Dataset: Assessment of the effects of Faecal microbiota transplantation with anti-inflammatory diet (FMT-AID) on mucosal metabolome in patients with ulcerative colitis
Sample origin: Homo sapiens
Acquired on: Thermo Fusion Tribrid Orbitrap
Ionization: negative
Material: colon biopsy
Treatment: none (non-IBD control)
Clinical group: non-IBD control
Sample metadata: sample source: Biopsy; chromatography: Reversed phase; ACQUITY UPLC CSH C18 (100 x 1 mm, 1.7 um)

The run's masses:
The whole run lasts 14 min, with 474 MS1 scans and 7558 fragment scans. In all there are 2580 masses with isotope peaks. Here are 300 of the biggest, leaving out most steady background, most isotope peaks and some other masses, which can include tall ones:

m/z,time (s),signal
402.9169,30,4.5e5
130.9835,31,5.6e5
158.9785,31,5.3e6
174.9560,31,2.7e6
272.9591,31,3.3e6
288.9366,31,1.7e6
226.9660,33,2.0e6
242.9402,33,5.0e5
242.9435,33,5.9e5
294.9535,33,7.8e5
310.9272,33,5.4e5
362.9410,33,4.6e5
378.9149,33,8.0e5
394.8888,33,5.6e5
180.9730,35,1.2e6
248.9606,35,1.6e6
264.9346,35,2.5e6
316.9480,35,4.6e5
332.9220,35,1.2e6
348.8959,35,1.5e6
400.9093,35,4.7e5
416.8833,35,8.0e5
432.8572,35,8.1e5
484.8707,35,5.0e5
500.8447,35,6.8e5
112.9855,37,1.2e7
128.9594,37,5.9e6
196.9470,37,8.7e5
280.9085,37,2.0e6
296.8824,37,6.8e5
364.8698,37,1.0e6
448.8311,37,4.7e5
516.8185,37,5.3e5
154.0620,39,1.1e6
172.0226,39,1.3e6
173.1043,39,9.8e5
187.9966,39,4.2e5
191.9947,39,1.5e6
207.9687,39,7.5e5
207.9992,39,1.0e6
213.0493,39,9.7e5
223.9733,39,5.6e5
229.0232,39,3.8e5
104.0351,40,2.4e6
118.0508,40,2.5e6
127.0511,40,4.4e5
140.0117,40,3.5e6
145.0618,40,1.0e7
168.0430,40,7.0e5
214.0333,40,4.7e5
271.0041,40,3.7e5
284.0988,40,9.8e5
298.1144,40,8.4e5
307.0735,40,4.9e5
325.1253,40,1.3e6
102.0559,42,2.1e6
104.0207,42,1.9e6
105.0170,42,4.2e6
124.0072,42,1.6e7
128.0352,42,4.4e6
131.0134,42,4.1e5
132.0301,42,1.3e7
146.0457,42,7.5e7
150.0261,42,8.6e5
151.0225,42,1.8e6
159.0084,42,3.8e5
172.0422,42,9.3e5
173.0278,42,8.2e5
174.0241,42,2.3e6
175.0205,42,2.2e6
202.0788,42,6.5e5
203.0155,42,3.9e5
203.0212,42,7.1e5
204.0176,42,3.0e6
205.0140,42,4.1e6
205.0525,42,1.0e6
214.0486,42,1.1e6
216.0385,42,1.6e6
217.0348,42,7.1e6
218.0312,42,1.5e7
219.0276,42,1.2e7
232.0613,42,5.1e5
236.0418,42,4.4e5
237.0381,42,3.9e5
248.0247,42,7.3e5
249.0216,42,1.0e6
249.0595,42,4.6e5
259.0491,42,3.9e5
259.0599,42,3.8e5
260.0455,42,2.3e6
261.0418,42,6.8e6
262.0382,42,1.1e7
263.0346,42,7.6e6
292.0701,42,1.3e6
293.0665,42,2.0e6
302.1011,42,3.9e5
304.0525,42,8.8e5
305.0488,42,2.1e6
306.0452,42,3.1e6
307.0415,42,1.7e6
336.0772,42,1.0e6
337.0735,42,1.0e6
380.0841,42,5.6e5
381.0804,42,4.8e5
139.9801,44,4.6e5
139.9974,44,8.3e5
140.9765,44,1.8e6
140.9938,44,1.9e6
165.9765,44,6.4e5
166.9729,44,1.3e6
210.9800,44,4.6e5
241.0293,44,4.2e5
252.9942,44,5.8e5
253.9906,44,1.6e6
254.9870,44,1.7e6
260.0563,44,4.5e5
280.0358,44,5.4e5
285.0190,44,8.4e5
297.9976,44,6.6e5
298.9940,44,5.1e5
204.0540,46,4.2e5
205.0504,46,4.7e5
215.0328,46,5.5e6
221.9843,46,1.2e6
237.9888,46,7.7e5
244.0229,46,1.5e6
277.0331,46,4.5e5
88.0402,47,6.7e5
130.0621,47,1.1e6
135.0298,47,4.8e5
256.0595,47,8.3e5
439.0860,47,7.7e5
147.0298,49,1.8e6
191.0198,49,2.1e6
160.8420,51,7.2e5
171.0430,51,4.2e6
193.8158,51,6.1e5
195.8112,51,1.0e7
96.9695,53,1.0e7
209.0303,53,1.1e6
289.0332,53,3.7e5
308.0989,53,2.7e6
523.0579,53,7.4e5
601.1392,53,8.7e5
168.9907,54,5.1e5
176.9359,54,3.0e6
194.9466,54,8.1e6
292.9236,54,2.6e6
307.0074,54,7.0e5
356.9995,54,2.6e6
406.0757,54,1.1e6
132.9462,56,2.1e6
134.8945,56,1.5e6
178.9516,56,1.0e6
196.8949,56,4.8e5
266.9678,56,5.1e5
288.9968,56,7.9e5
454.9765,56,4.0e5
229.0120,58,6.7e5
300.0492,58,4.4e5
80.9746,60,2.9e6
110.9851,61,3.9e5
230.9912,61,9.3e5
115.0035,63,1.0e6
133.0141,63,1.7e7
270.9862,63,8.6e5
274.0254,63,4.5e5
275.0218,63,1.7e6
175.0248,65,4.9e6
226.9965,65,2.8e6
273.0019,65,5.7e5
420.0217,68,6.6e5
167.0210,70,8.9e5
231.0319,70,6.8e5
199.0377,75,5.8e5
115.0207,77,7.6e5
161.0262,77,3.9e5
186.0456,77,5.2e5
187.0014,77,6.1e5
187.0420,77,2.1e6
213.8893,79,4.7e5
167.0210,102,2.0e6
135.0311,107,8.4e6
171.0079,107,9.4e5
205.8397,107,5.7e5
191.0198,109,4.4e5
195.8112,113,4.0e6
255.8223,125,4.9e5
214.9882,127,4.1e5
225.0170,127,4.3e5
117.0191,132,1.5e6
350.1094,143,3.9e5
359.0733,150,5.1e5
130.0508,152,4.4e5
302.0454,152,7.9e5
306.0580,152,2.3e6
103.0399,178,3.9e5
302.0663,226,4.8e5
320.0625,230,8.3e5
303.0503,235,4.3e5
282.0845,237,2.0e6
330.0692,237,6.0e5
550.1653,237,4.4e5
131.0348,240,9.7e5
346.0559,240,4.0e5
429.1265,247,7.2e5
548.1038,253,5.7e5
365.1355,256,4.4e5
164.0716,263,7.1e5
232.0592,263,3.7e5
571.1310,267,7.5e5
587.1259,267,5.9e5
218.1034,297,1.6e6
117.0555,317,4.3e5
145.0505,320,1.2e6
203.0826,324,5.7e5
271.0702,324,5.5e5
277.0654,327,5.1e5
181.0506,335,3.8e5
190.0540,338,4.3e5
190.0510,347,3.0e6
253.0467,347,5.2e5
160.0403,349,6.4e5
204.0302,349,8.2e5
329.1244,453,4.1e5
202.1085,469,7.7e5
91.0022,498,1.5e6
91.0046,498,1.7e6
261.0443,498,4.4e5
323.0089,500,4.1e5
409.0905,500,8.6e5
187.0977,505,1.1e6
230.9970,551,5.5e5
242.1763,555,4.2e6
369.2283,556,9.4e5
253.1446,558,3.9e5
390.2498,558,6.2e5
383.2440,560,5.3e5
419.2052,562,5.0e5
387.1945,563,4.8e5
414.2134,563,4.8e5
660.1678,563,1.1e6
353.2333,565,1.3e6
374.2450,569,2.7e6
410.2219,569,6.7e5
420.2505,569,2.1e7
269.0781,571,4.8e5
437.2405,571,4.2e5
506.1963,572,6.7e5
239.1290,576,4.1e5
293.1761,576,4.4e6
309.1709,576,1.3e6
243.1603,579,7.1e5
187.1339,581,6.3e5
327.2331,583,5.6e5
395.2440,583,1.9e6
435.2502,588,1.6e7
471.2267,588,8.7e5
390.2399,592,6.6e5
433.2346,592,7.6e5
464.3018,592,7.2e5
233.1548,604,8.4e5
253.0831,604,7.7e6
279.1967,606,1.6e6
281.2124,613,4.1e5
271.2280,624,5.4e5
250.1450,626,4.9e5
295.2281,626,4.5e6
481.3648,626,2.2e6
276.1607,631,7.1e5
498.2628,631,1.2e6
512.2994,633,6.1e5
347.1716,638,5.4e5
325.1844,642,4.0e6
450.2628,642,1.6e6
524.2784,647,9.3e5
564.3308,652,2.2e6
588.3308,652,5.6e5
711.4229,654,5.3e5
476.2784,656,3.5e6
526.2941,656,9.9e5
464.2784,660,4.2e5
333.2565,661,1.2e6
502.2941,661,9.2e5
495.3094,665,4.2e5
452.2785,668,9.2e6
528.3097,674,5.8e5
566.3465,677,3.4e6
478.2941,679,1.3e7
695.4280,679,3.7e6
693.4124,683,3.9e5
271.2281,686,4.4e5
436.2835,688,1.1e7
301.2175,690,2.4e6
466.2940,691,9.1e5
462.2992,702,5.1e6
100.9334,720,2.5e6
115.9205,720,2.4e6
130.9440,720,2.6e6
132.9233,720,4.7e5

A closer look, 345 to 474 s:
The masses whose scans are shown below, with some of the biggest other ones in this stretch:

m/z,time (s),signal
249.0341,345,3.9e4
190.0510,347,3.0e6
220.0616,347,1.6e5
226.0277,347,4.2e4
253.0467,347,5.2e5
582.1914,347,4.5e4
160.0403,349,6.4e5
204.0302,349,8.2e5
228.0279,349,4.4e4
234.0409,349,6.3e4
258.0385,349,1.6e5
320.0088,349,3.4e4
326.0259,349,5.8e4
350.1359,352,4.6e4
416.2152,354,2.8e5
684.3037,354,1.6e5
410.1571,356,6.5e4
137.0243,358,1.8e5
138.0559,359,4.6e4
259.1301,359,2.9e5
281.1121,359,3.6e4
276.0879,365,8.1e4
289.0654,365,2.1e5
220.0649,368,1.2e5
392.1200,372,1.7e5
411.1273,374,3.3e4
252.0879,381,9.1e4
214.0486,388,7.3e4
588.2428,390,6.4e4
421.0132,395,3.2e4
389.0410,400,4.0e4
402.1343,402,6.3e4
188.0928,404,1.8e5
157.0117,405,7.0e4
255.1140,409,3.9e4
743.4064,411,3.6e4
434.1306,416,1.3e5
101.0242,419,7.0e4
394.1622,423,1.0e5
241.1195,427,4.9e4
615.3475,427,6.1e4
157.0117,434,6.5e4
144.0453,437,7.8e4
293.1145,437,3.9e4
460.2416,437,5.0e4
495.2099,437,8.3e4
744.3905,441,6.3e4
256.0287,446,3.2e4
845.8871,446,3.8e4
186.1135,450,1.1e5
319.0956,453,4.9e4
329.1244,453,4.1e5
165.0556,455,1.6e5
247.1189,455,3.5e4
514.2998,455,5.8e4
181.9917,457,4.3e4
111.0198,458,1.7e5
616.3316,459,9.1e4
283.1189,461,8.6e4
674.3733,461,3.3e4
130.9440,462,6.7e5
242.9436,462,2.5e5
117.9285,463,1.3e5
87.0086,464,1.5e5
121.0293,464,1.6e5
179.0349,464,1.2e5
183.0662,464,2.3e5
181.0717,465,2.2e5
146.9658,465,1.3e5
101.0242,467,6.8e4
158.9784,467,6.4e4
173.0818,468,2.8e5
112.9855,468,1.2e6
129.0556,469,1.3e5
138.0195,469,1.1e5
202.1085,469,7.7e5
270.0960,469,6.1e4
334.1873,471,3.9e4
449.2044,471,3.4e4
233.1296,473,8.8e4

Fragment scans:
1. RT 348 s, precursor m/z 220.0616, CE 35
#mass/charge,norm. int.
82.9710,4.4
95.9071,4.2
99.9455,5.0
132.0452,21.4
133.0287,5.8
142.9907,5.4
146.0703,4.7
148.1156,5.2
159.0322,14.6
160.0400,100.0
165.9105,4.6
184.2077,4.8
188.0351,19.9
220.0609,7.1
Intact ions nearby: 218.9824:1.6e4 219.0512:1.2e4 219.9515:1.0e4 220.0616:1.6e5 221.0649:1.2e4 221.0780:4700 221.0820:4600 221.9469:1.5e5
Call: Ion formula C11H10NO4-; adduct and structure open.
Peak assignments: m/z 132.0452 C8H6NO- (loss of C3H4O3); m/z 133.0287 C8H5O2- (loss of C3H5NO2); m/z 159.0322 C9H5NO2-•; m/z 160.0400 C9H6NO2- (loss of C2H4O2); m/z 188.0351 C10H6NO3- (loss of CH4O); m/z 220.0609 precursor

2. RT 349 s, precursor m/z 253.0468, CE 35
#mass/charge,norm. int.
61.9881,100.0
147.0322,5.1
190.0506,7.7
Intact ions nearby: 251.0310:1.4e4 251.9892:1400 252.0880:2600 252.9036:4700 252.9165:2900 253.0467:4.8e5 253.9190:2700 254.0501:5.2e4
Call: Ion formula C10H9N2O6-; adduct and structure open.

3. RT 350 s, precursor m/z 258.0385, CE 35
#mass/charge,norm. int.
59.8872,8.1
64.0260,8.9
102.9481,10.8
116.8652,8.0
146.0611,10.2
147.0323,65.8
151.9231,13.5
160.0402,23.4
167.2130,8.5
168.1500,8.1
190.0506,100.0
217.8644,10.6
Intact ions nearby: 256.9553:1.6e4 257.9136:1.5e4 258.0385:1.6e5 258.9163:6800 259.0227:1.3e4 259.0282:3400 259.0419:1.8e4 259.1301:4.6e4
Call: Likely formula C10H9NO3 ([M-H+HCOONa]-, ion C11H9NNaO5-). This ion alone may not settle the call.
Peak assignments: m/z 146.0611 C9H8NO-; m/z 147.0323 C8H5NO2-•; m/z 160.0402 C9H6NO2- (loss of C2H3NaO3); m/z 190.0506 C10H8NO3- (loss of CHNaO2)

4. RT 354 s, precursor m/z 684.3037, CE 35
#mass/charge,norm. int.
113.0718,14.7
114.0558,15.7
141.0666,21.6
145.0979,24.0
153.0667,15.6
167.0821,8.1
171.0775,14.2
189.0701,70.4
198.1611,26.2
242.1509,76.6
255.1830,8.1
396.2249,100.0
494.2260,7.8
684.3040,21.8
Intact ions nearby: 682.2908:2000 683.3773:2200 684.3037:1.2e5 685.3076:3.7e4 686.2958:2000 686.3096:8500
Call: Likely formula C29H47N7O10S ([M-H]-, ion C29H46N7O10S-). Class: Polypeptides.
Chance of each structure for C29H47N7O10S [M-H]-: 19% CSCCC(NC(C)=O)C(=O)NC(CC(=O)O)C(=O)N1CCCC1C(=O)NCC(=O)N1CCCC1C(=O)NC(CCCCN)C(=O)O (in silico); 81% something else
Peak assignments: m/z 113.0718 C5H9N2O-; m/z 114.0558 C5H8NO2-; m/z 141.0666 C6H9N2O2-; m/z 145.0979 C6H13N2O2-; m/z 153.0667 C7H9N2O2-; m/z 167.0821 C8H11N2O2-; m/z 171.0775 C7H11N2O3-; m/z 198.1611 C10H20N3O-; m/z 242.1509 C11H20N3O3-; m/z 255.1830 C12H23N4O2-; m/z 396.2249 C18H30N5O5-; m/z 684.3040 precursor

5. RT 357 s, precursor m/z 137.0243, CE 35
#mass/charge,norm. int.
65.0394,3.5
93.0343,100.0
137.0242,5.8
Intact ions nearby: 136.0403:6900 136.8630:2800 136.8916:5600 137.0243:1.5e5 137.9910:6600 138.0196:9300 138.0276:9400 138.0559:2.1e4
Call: Likely formula C7H6O3 ([M-H]-, ion C7H5O3-).
Peak assignments: m/z 93.0343 C6H5O- (loss of CO2); m/z 137.0242 precursor

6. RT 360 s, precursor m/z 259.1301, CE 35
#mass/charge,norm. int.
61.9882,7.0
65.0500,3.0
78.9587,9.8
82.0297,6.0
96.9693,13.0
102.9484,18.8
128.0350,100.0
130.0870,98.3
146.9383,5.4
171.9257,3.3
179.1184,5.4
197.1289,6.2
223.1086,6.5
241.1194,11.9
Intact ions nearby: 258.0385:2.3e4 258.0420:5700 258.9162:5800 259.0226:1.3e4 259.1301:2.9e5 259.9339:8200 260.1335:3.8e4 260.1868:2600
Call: Level 2: gamma-Glutamylleucine | C11H20N2O5 | [M-H]- | CC(C)CC(NC(=O)CCC(N)C(=O)O)C(=O)O Stereochemistry is not determined. Compound class: Carboxylic acids and derivatives.
Peak assignments: m/z 82.0297 C4H4NO-; m/z 128.0350 C5H6NO3-; m/z 130.0870 C6H12NO2-; m/z 197.1289 C10H17N2O2- (loss of CH2O3); m/z 223.1086 C11H15N2O3- (loss of 2 H2O); m/z 241.1194 C11H17N2O4- (loss of H2O)

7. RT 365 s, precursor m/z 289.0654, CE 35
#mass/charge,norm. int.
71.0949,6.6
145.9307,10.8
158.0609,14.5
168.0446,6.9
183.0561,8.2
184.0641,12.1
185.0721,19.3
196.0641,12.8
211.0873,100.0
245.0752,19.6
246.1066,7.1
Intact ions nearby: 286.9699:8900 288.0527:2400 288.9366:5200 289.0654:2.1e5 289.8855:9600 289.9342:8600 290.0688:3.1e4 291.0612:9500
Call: Ion formula C14H13N2O3S-; adduct and structure open.
Peak assignments: m/z 158.0609 C10H8NO-; m/z 168.0446 C11H6NO-; m/z 183.0561 C11H7N2O-; m/z 184.0641 C11H8N2O-•; m/z 185.0721 C11H9N2O-; m/z 196.0641 C12H8N2O-•; m/z 211.0873 C13H11N2O- (loss of CH2O2S); m/z 245.0752 C13H13N2OS- (loss of CO2)

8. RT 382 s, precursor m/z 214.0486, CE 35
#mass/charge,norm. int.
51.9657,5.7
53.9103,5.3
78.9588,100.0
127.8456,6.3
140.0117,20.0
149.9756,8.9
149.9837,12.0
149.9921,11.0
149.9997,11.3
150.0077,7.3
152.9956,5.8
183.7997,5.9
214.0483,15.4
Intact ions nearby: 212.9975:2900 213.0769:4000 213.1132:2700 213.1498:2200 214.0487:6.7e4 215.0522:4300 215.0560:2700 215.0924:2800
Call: Ion formula C5H13NO6P-; adduct and structure open. A better scan would help confirm this.
Peak assignments: m/z 78.9588 O3P-; m/z 140.0117 C2H7NO4P- (loss of C3H6O2); m/z 152.9956 C3H6O5P- (loss of C2H7NO); m/z 214.0483 precursor

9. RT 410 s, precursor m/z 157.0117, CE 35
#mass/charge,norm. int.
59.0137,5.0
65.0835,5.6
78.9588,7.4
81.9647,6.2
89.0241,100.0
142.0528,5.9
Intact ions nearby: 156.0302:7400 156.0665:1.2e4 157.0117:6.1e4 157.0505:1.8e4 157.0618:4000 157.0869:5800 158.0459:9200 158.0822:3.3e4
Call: Ion formula C4H6NaO5-; adduct and structure open. This ion alone may not settle the call.
Peak assignments: m/z 59.0137 C2H3O2- (loss of C2H3NaO3); m/z 89.0241 C3H5O3- (loss of CHNaO2)

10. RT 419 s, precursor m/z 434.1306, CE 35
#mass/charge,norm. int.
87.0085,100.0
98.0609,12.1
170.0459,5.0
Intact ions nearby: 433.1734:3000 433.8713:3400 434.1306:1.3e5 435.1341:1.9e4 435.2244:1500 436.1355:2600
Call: Tentative composition C17H24NO12-.
Chance of each structure for C17H25NO12 [M-H]-: 33% CC(=O)NC1C(O)CC(O)(C(=O)O)OC1C(OC(C)=O)C(COC(C)=O)OC(C)=O; 67% something else
Peak assignments: m/z 87.0085 C3H3O3-; m/z 98.0609 C5H8NO-; m/z 170.0459 C7H8NO4-

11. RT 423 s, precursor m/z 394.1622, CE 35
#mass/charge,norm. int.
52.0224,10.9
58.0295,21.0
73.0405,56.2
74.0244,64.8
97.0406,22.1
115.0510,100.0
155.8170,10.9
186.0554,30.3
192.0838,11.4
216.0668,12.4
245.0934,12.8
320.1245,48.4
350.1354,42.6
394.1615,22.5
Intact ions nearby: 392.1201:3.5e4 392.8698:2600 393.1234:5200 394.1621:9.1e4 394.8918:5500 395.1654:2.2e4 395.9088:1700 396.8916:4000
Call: Ion formula C18H24N3O7-; adduct and structure open. Class: Polypeptides.
Peak assignments: m/z 58.0295 C2H4NO-; m/z 73.0405 C2H5N2O-; m/z 74.0244 C2H4NO2-; m/z 97.0406 C4H5N2O-; m/z 115.0510 C4H7N2O2-; m/z 186.0554 C11H8NO2-; m/z 216.0668 C12H10NO3-; m/z 245.0934 C13H13N2O3-; m/z 320.1245 C15H18N3O5- (loss of C3H6O2); m/z 350.1354 C16H20N3O6- (loss of C2H4O); m/z 394.1615 precursor

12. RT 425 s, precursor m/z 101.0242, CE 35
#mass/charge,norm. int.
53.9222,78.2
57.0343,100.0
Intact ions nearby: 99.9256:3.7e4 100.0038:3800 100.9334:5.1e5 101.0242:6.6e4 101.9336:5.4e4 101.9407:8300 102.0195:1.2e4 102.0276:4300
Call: Ion formula C4H5O3-; adduct and structure open. May be an in-source fragment.
Peak assignments: m/z 57.0343 C3H5O- (loss of CO2)

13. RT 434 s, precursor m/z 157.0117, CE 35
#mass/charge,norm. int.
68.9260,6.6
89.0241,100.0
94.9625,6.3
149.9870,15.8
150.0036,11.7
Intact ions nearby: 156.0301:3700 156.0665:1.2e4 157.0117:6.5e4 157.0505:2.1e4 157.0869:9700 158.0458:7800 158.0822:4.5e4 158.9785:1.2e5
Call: Ion formula C4H6NaO5-; adduct and structure open. This ion alone may not settle the call.
Peak assignments: m/z 89.0241 C3H5O3- (loss of CHNaO2)

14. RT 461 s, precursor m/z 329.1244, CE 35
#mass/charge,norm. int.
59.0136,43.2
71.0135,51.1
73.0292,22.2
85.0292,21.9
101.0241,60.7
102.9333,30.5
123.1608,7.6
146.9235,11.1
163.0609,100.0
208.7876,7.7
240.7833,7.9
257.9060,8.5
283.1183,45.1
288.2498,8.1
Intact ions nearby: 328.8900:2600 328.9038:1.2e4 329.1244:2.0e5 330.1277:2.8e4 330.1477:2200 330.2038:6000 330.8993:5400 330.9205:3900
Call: Ion formula C15H21O8-; adduct and structure open.
Peak assignments: m/z 59.0136 C2H3O2-; m/z 71.0135 C3H3O2-; m/z 73.0292 C3H5O2-; m/z 85.0292 C4H5O2-; m/z 101.0241 C4H5O3-; m/z 163.0609 C6H11O5-; m/z 283.1183 C14H19O6- (loss of CH2O2)

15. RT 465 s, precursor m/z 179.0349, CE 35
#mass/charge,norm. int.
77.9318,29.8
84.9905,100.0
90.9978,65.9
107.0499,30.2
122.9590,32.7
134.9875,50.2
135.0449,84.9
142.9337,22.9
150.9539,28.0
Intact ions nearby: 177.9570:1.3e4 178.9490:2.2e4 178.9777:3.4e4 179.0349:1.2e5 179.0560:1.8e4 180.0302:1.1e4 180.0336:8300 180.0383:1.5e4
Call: Likely formula C9H8O4 ([M-H]-, ion C9H7O4-). Some main peaks are unassigned, so the spectrum may be mixed.

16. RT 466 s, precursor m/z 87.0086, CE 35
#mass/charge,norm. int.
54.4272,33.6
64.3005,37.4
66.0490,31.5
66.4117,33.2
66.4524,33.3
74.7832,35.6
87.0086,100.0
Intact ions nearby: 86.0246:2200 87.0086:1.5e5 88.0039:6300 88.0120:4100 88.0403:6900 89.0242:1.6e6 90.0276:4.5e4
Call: Tentative composition C3H3O3-. A better scan would help confirm this. Some main peaks are unassigned, so the spectrum may be mixed.

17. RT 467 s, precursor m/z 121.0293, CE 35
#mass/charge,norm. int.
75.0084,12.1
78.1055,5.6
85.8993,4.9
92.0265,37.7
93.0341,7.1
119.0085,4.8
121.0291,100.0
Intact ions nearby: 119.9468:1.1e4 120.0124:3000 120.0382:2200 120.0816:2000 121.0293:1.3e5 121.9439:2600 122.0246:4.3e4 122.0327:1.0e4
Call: [M-H]- of C7H6O2; best candidate, uncertain: 4-hydroxybenzaldehyde, O=Cc1ccc(O)cc1. Class: Organooxygen compounds. A better scan would help confirm this.
Chance of each structure for C7H6O2 [M-H]-: 61% 4-hydroxybenzaldehyde, O=Cc1ccc(O)cc1; 17% 3-Hydroxybenzaldehyde, O=Cc1cccc(O)c1; 22% something else
Peak assignments: m/z 92.0265 C6H4O-•; m/z 93.0341 C6H5O- (loss of CO); m/z 121.0291 precursor

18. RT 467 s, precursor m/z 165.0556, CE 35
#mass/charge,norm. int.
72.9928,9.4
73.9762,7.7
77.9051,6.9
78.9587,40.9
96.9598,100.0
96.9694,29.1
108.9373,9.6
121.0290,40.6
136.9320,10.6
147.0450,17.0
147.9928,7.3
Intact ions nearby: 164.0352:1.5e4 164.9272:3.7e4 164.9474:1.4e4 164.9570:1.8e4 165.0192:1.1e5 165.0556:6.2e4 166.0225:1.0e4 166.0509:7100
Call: Ion formula C9H9O3-; adduct and structure open. Some main peaks are unassigned, so the spectrum may be mixed. The spectrum may be mixed.

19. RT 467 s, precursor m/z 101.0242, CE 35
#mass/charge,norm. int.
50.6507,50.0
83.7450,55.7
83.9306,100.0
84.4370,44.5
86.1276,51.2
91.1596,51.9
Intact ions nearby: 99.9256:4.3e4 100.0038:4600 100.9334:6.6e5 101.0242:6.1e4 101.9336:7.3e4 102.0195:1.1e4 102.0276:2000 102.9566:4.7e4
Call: Tentative composition C4H5O3-. May be an in-source fragment. Some main peaks are unassigned, so the spectrum may be mixed. The spectrum may be mixed.

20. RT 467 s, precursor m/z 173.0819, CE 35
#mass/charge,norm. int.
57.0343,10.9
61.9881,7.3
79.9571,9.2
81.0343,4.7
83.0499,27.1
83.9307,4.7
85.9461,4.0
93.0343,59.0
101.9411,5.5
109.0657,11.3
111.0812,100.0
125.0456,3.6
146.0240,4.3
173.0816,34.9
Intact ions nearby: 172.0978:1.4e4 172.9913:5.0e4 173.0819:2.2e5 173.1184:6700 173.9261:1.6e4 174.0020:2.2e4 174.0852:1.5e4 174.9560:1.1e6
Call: Likely Suberic acid, O=C(O)CCCCCCC(=O)O (C8H14O4, [M-H]-). Class: Fatty Acyls.
Chance of each structure for C8H14O4 [M-H]-: 78% Suberic acid, O=C(O)CCCCCCC(=O)O; 22% something else
Peak assignments: m/z 57.0343 C3H5O-; m/z 81.0343 C5H5O- (loss of C3H8O3); m/z 83.0499 C5H7O- (loss of C3H6O3); m/z 93.0343 C6H5O-; m/z 109.0657 C7H9O- (loss of CH2O2 + H2O); m/z 111.0812 C7H11O- (loss of CH2O3); m/z 173.0816 precursor

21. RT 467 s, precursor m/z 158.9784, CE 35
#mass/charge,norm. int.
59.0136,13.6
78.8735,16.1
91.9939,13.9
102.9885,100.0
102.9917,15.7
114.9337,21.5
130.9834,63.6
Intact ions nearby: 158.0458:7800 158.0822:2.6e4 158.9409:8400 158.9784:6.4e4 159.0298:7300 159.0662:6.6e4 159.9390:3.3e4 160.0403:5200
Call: Likely magnesium adduct ion: MgC4H2NO3Na-. The spectrum may be mixed.

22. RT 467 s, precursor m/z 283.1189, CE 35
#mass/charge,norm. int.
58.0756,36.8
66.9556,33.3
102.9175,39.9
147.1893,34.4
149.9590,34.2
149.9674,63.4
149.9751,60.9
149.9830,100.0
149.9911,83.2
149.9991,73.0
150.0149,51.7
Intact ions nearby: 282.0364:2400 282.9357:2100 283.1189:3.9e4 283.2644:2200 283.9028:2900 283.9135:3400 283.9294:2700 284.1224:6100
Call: Ion formula C14H19O6-; adduct and structure open. A better scan would help confirm this. Some main peaks are unassigned, so the spectrum may be mixed.

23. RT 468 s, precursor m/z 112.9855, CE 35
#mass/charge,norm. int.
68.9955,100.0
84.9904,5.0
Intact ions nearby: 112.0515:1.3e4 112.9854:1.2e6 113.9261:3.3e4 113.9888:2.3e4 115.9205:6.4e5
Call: Likely Trifluoroacetic acid, O=C(O)C(F)(F)F (C2HF3O2, [M-H]-). Class: Carboxylic acids and derivatives.
Chance of each structure for C2HF3O2 [M-H]-: 81% Trifluoroacetic acid, O=C(O)C(F)(F)F; 19% something else
Peak assignments: m/z 68.9955 CF3- (loss of CO2); m/z 84.9904 CF3O- (loss of CO)

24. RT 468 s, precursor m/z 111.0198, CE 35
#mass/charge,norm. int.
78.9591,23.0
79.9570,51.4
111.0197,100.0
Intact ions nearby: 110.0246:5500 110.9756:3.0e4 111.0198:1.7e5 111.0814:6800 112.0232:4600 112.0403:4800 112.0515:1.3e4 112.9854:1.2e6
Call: Tentative composition C4H3N2O2-. A better scan would help confirm this.

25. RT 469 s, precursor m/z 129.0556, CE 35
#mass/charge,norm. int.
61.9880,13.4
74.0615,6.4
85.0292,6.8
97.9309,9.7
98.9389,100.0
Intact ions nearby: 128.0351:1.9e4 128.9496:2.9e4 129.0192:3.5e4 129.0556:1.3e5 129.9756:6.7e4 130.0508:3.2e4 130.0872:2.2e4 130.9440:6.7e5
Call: Tentative composition C6H9O3-. May be an in-source fragment. Some main peaks are unassigned, so the spectrum may be mixed.

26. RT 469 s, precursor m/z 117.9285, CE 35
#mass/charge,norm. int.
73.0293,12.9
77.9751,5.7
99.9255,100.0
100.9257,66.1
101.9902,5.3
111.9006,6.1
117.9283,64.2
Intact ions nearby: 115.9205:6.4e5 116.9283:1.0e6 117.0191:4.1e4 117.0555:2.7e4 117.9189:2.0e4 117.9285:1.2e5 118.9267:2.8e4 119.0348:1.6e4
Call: Likely inorganic or metal-containing ion.

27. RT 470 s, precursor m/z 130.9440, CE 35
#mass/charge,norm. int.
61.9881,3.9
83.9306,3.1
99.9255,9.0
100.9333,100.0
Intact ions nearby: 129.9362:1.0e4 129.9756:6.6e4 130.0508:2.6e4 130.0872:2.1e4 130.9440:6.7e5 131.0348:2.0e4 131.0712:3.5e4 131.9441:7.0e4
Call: Likely inorganic or metal-containing ion.

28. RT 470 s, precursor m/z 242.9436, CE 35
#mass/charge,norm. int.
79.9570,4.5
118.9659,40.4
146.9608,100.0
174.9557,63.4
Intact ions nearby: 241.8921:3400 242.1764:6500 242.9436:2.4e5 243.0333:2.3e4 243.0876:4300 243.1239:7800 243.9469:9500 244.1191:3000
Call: Likely inorganic or metal-containing ion. A better scan would help confirm this.

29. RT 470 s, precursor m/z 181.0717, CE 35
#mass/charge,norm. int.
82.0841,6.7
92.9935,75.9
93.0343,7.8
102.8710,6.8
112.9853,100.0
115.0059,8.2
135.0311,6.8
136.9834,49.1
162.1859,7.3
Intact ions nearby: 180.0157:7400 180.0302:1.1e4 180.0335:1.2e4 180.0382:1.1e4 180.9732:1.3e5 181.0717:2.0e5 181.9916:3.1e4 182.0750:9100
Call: Tentative composition C6H13O6-. Some main peaks are unassigned, so the spectrum may be mixed.

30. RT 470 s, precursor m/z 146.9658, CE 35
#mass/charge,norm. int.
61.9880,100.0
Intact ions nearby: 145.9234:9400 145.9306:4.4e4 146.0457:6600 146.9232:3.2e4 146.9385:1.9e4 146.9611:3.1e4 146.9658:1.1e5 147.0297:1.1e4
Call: Likely inorganic or metal-containing ion. A better scan would help confirm this.

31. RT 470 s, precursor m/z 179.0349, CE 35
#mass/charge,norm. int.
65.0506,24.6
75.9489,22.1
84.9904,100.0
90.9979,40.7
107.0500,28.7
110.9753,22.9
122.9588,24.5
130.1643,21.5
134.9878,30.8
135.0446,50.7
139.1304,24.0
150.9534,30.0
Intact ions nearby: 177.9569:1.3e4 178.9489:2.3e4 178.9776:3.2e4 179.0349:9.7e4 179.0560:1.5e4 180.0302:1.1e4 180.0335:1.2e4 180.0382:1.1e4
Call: Likely formula C9H8O4 ([M-H]-, ion C9H7O4-). Some main peaks are unassigned, so the spectrum may be mixed.

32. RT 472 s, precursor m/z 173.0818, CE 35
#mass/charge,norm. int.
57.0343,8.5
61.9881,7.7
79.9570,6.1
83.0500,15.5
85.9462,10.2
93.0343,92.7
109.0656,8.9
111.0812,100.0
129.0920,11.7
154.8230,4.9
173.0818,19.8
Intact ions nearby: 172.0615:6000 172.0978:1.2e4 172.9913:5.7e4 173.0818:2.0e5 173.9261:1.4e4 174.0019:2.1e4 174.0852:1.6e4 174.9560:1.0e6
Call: Likely Suberic acid, O=C(O)CCCCCCC(=O)O (C8H14O4, [M-H]-). Class: Fatty Acyls.
Chance of each structure for C8H14O4 [M-H]-: 79% Suberic acid, O=C(O)CCCCCCC(=O)O; 21% something else
Peak assignments: m/z 57.0343 C3H5O-; m/z 83.0500 C5H7O- (loss of C3H6O3); m/z 93.0343 C6H5O-; m/z 109.0656 C7H9O- (loss of CH2O2 + H2O); m/z 111.0812 C7H11O- (loss of CH2O3); m/z 129.0920 C7H13O2- (loss of CO2); m/z 173.0818 precursor

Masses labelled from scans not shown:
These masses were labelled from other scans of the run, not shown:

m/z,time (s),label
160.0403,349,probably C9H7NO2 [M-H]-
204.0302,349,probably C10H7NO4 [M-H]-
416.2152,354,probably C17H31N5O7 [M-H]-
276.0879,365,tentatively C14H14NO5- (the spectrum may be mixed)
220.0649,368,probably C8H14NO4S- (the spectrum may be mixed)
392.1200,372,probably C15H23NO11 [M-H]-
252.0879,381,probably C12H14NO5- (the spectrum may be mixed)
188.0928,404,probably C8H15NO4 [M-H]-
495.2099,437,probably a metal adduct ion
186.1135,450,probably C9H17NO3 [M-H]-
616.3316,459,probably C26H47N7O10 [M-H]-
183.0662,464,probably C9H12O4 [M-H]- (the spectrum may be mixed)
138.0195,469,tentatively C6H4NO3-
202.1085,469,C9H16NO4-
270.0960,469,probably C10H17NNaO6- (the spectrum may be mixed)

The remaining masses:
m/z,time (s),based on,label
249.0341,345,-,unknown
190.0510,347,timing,probably [M-H]- of the molecule that gives 258.0385 (C10H9NO3)
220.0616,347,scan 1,C11H10NO4-
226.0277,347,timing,probably [M+Cl]- of the molecule that gives 258.0385 (C10H9NO3)
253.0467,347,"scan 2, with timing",probably [M+NO3]- of the molecule that gives 258.0385 (C10H9NO3)
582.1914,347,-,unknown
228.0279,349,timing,probably [M-H+HCOONa]- of the molecule that gives 160.0403 (C9H7NO2)
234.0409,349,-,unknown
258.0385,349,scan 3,probably C10H9NO3 [M-H+HCOONa]-
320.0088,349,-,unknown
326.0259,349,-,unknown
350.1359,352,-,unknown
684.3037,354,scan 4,probably C29H47N7O10S [M-H]-
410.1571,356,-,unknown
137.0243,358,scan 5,probably C7H6O3 [M-H]-
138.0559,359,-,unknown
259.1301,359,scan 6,"putatively gamma-Glutamylleucine or an isomer, C11H20N2O5 [M-H]-"
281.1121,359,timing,probably [M+Na-2H]- of the molecule that gives 259.1301 (putatively gamma-Glutamylleucine or an isomer)
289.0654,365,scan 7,C14H13N2O3S-
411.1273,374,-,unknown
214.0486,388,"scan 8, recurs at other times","probably C5H13NO6P- (perhaps background, or a peak's tail)"
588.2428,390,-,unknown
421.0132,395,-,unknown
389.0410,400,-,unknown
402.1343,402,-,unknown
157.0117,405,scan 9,probably C4H6NaO5-
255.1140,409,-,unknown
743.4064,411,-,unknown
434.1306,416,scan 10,tentatively C17H24NO12-
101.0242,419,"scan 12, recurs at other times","probably C4H5O3- (perhaps background, or a peak's tail)"
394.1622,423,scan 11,C18H24N3O7-
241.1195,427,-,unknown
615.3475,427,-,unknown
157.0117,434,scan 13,probably C4H6NaO5-
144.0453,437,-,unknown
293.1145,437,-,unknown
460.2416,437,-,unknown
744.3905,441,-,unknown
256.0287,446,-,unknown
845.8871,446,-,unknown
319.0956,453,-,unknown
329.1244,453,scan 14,C15H21O8-
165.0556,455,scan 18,probably C9H9O3- (the spectrum may be mixed)
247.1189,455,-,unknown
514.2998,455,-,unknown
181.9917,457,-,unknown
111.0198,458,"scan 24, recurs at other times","tentatively C4H3N2O2- (perhaps background, or a peak's tail)"
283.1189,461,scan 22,probably C14H19O6- (the spectrum may be mixed)
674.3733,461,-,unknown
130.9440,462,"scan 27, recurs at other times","probably an inorganic or metal-containing ion (perhaps background, or a peak's tail)"
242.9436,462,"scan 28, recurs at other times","probably an inorganic or metal-containing ion (perhaps background, or a peak's tail)"
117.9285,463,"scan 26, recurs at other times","probably an inorganic or metal-containing ion (perhaps background, or a peak's tail)"
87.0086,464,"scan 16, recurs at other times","tentatively C3H3O3- (the spectrum may be mixed) (perhaps background, or a peak's tail)"
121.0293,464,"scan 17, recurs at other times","tentatively 4-hydroxybenzaldehyde, C7H6O2 [M-H]- (perhaps background, or a peak's tail)"
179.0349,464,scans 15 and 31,probably C9H8O4 [M-H]- (the spectrum may be mixed)
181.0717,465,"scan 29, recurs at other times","tentatively C6H13O6- (the spectrum may be mixed) (perhaps background, or a peak's tail)"
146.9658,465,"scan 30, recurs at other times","probably an inorganic or metal-containing ion (perhaps background, or a peak's tail)"
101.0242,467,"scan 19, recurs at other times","tentatively C4H5O3- (the spectrum may be mixed) (perhaps background, or a peak's tail)"
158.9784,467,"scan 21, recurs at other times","probably a magnesium adduct ion (perhaps background, or a peak's tail)"
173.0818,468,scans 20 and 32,"likely Suberic acid, C8H14O4 [M-H]-"
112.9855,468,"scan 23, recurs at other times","likely Trifluoroacetic acid, C2HF3O2 [M-H]-, usually a lab contaminant (perhaps background, or a peak's tail)"
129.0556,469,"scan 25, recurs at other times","tentatively C6H9O3- (the spectrum may be mixed) (perhaps background, or a peak's tail)"
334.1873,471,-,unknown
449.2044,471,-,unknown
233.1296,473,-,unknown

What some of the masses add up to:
- At 349 s, 4 masses probably come from one molecule, C10H9NO3: 258.0385 [M-H+HCOONa]-, 190.0510 [M-H]-, 226.0277 [M+Cl]- and 253.0467 [M+NO3]-.
- At 349 s, 2 masses probably come from one molecule, C9H7NO2: 160.0403 [M-H]- and 228.0279 [M-H+HCOONa]-.
- At 359 s, 2 masses probably come from one molecule, putatively gamma-Glutamylleucine or an isomer (C11H20N2O5): 259.1301 [M-H]- and 281.1121 [M+Na-2H]-.